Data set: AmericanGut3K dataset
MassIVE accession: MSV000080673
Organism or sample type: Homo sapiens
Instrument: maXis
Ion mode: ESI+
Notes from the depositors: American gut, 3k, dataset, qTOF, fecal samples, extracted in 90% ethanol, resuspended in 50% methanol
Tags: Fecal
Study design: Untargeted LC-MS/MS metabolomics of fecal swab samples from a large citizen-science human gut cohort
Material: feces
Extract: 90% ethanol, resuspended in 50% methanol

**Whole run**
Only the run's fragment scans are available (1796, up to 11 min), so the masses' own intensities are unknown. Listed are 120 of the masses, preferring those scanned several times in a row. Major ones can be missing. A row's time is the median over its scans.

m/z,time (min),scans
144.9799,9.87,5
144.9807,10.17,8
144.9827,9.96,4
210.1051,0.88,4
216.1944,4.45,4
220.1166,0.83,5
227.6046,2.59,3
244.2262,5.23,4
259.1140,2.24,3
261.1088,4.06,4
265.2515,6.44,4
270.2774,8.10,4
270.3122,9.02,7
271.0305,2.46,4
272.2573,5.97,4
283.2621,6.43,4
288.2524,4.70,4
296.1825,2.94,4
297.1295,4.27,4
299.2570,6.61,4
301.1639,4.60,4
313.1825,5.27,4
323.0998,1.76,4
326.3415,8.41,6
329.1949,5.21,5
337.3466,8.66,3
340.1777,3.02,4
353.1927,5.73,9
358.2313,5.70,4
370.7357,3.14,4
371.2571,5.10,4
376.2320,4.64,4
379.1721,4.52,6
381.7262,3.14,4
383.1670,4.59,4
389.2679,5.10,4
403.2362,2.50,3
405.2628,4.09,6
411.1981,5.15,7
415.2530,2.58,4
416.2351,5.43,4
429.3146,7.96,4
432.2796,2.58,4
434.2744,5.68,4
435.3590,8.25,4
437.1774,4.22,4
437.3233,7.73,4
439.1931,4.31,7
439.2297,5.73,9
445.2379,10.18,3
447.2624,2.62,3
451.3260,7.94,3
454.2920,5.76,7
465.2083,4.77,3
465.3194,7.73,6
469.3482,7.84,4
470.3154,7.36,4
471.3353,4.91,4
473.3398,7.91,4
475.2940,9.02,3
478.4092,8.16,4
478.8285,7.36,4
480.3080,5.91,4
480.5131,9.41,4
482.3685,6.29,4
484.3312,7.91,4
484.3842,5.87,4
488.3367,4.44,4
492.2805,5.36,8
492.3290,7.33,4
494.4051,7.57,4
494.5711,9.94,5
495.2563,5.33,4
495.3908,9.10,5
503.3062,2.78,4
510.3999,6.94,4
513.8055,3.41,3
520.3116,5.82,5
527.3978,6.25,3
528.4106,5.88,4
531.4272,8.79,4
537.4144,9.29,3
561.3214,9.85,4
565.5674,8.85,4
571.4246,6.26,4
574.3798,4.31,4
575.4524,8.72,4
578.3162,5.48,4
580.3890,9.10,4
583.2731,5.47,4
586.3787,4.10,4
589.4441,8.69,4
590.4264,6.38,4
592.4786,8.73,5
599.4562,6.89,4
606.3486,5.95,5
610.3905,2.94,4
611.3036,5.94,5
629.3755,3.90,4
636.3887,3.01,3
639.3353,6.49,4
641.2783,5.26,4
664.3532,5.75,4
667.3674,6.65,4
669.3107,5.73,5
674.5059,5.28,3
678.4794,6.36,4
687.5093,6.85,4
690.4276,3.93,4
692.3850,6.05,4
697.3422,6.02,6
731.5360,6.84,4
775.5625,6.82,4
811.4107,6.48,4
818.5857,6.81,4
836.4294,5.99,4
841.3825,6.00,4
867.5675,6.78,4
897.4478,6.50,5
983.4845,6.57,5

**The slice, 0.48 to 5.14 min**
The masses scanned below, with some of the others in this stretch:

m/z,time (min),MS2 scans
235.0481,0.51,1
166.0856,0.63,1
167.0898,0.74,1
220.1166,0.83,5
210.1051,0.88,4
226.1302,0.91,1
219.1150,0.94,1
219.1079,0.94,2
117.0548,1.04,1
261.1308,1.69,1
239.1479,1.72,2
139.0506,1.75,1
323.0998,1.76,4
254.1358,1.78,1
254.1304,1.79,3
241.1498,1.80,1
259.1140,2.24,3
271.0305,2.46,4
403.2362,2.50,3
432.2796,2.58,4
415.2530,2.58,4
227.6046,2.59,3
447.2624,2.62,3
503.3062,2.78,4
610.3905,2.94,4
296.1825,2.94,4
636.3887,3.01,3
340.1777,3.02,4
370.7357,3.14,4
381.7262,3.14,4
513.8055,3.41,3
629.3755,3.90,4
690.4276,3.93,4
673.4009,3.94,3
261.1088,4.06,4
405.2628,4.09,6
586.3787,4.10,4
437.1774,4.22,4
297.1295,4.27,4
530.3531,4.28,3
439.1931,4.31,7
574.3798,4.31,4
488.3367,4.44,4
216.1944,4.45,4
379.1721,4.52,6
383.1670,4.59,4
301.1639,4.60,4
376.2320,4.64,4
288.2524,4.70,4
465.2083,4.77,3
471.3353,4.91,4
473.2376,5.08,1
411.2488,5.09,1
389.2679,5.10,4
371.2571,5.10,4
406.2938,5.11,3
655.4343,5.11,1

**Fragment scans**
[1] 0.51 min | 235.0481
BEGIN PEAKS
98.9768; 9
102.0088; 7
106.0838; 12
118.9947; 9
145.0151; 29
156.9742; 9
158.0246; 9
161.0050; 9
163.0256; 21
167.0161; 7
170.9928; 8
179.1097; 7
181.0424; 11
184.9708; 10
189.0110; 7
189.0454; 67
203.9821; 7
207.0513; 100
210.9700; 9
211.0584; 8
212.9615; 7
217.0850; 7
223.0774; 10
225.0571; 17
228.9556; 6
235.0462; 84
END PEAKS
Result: Likely metal adduct ion. A better scan would help confirm this. (p = 0.88)

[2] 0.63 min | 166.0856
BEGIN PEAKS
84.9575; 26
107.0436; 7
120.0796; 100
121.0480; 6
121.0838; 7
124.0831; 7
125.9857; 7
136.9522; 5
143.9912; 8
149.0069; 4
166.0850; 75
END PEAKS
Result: [M+H]+ of C9H11NO2, probably Phenylalanine, NC(Cc1ccccc1)C(=O)O. A better scan would help confirm this. (p = 0.82).
Peak formulas, by exact mass: 166.0850 C9H12NO2+ (precursor); 120.0796 C8H10N+ phenylalanine immonium
Structure candidates for C9H11NO2 [M+H]+, most likely first: Phenylalanine, NC(Cc1ccccc1)C(=O)O: 0.82; not listed: 0.18

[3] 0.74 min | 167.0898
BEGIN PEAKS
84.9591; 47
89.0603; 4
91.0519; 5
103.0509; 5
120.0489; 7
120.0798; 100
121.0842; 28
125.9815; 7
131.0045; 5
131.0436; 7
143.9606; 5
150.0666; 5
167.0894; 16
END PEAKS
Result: [M+H]+ of C9H11NO2, probably Phenylalanine, NC(Cc1ccccc1)C(=O)O. The selected precursor is its M+1 isotope peak. (p = 0.74)

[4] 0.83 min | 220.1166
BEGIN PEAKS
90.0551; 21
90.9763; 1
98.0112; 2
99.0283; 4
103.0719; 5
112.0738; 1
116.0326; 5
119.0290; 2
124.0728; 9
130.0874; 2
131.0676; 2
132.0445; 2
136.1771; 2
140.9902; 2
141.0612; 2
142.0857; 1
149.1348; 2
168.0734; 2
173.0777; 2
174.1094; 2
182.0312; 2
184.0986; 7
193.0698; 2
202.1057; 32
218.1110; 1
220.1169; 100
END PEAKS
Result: [M+H]+ of C9H17NO5, probably pantothenic acid, CC(C)(CO)C(O)C(=O)NCCC(=O)O. (p = 0.83). Likely class: Organooxygen compounds. A better scan would help confirm this.
Peak formulas, by exact mass: 220.1169 C9H18NO5+ (precursor); 202.1057 C9H16NO4+ (H2O lost); 142.0857 C7H12NO2+ (C2H6O3 lost); 132.0445 C8H6NO+; 90.0551 C3H8NO2+
Structure candidates for C9H17NO5 [M+H]+, most likely first: pantothenic acid, CC(C)(CO)C(O)C(=O)NCCC(=O)O: 0.83; not listed: 0.17

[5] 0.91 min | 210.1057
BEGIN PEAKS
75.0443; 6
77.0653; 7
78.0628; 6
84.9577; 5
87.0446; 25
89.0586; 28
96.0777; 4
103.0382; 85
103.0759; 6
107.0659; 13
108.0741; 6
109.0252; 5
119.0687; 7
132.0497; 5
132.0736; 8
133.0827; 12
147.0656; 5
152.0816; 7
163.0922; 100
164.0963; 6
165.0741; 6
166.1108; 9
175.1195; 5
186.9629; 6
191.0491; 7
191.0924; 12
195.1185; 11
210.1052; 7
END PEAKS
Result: Unassigned.

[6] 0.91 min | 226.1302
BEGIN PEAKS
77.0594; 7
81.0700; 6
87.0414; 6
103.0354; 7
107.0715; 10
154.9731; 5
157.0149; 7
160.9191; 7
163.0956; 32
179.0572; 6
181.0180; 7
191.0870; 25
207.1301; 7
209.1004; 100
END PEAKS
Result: Small ions: 81.0700 C6H9+, 77.0594 C3H9O2+.

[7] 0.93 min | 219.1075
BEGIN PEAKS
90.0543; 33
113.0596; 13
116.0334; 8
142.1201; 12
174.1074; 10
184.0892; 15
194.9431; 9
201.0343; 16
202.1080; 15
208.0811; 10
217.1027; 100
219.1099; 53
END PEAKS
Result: Small ions: 116.0334 C4H6NO3+, 90.0543 C3H8NO2+.

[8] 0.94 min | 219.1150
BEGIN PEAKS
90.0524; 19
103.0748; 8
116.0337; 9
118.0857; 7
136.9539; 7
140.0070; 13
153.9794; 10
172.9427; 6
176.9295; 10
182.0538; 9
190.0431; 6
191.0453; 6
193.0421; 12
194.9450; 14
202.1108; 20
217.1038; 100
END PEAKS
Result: Small ions: 118.0857 C5H12NO2+.

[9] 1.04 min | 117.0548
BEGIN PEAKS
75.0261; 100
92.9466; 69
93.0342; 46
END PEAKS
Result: Ion C5H9O3+, likely [M+H]+ of C5H8O3; structure open.

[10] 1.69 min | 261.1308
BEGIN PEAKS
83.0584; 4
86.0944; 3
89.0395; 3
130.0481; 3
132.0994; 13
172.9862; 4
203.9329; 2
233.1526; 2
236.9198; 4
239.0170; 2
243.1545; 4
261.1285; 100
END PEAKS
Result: The ion is C10H22NaO6+. This ion alone may not settle the call.

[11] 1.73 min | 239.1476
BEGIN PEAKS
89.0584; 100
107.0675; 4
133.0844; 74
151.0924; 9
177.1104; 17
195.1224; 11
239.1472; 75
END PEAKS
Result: The ion is C10H23O6+. A better scan would help confirm this.

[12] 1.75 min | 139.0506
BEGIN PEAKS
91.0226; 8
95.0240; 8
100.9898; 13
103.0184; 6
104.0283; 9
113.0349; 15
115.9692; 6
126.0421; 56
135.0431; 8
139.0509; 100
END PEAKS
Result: Ion C6H7N2O2+, likely [M+H]+ of C6H6N2O2; structure open. A better scan would help confirm this. (p = 0.85).
Peak formulas, by exact mass: 139.0509 C6H7N2O2+ (precursor); 126.0421 C5H6N2O2+•; 113.0349 C4H5N2O2+ (C2H2 lost); 95.0240 C4H3N2O+ (C2H4O lost)
Structure candidates for C6H6N2O2 [M+H]+, most likely first: 3-Nitroaniline, Nc1cccc([N+](=O)[O-])c1: 0.10; 6-diazo-5-hydroxycyclohex-2-en-1-one, [N-]=[N+]=C1C(=O)C=CCC1O: 0.04; not listed: 0.86

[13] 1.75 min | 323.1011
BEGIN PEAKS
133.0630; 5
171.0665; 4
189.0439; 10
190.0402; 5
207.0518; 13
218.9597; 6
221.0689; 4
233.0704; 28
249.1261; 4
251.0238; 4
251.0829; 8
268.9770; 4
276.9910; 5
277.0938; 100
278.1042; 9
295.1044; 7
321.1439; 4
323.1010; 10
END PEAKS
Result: Likely metal adduct ion. (p = 0.51)

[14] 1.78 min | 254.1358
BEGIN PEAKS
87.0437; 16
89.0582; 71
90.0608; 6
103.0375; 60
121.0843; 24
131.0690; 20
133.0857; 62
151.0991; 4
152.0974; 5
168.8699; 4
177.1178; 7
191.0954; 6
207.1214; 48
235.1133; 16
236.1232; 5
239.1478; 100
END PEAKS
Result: The ion is C11H21NNaO4+. This ion alone may not settle the call.

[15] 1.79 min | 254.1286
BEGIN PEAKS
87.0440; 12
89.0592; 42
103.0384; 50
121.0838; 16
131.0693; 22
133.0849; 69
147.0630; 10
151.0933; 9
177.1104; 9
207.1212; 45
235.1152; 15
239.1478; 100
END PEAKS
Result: No confident match or formula.

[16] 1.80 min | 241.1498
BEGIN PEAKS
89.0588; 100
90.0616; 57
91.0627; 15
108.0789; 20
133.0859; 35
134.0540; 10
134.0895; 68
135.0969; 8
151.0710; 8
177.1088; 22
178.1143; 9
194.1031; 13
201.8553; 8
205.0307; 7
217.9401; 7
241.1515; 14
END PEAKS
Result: Small ions: 89.0588 C4H9O2+.

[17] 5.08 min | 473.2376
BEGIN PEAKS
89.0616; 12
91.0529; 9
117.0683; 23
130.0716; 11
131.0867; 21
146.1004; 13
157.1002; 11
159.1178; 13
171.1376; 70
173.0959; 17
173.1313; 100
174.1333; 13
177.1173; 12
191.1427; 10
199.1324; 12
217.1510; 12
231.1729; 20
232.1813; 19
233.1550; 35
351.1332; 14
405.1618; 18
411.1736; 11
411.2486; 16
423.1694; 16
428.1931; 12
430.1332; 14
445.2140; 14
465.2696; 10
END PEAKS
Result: Tentative composition C23H37O10+.

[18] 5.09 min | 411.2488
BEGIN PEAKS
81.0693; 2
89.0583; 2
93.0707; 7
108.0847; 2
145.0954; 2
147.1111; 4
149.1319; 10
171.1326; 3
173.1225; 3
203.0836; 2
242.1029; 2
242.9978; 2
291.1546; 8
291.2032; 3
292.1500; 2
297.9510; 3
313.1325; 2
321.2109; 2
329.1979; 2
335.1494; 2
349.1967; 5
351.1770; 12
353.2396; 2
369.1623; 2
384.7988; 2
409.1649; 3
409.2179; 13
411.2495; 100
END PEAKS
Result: Tentative composition C24H36NaO4+. A better scan would help confirm this.

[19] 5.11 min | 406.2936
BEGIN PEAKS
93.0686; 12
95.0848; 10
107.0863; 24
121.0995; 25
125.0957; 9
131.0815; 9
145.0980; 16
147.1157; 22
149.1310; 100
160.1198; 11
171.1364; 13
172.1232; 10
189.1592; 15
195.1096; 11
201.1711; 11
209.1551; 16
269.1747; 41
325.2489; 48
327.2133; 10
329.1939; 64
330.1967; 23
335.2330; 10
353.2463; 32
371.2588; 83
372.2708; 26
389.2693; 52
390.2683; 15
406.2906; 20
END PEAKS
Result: The ion is C24H40NO4+. A better scan would help confirm this.

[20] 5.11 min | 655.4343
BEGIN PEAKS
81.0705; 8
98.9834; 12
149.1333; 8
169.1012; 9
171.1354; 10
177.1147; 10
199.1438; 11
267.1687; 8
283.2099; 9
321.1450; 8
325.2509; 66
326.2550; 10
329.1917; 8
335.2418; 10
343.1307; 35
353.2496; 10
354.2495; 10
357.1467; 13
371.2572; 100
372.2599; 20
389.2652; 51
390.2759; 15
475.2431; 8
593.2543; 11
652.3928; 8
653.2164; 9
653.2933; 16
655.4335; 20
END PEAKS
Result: Small ions: 169.1012 C13H13+, 81.0705 C6H9+.

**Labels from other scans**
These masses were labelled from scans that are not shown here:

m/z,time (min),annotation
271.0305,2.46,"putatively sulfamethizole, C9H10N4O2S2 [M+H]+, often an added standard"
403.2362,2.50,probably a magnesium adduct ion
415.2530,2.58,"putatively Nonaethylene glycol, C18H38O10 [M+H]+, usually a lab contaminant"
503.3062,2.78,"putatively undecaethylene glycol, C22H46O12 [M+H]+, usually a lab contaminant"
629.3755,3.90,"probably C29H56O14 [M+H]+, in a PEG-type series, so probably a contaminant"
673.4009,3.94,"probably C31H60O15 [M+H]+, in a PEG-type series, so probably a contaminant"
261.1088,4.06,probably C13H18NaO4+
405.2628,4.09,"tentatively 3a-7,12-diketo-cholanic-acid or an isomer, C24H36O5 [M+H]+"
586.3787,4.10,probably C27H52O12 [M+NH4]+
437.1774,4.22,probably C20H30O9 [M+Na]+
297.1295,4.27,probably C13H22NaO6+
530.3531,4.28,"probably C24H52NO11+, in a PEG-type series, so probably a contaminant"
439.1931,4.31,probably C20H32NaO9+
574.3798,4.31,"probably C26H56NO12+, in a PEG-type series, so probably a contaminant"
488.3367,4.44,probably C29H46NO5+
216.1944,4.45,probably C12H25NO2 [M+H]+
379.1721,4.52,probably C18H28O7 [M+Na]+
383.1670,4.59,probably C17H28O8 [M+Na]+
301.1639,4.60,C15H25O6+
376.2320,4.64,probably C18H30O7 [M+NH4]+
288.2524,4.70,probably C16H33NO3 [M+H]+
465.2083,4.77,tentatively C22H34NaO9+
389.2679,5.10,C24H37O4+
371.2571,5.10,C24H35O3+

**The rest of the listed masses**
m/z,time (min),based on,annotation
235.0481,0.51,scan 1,probably a metal adduct ion
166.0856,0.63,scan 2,"likely Phenylalanine, C9H11NO2 [M+H]+"
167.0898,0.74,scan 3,perhaps an isotope peak of C9H12NO2+
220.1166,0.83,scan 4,"likely pantothenic acid, C9H17NO5 [M+H]+"
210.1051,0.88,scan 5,unknown
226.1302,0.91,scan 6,unknown
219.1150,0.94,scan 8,unknown
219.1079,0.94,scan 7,unknown
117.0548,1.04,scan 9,probably C5H8O3 [M+H]+
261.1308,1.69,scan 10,probably C10H22NaO6+
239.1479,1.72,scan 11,probably C10H23O6+
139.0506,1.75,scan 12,probably C6H6N2O2 [M+H]+
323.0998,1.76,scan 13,probably a metal adduct ion
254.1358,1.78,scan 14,probably C11H21NNaO4+
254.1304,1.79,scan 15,unknown
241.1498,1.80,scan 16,unknown
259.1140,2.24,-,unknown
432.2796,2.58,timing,"probably [M+NH4]+ of the molecule that gives 415.2530 (putatively Nonaethylene glycol), usually a lab contaminant"
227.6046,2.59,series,"likely an ethoxylated polymer, one of a series with steps of C2H4O"
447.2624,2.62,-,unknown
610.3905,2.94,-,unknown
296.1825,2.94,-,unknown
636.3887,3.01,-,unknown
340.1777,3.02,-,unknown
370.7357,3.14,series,"likely an ethoxylated polymer, one of a series with steps of C2H4O"
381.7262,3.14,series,"likely an ethoxylated polymer, one of a series with steps of C2H4O"
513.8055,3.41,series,"likely an ethoxylated polymer, one of a series with steps of C2H4O"
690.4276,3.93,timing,"probably [M+NH4]+ of the molecule that gives 673.4009 (C31H60O15), in a PEG-type series, so probably a contaminant"
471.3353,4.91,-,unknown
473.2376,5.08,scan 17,tentatively C23H37O10+
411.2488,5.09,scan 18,tentatively C24H36NaO4+
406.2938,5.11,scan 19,probably C24H40NO4+
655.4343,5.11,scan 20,unknown

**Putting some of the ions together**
- At 2.58 min, 2 masses probably come from one molecule, putatively Nonaethylene glycol (C18H38O10), usually a lab contaminant: 415.2530 [M+H]+ and 432.2796 [M+NH4]+.
- At 3.94 min, 2 masses probably come from one molecule, C31H60O15, in a PEG-type series, so probably a contaminant: 673.4009 [M+H]+ and 690.4276 [M+NH4]+.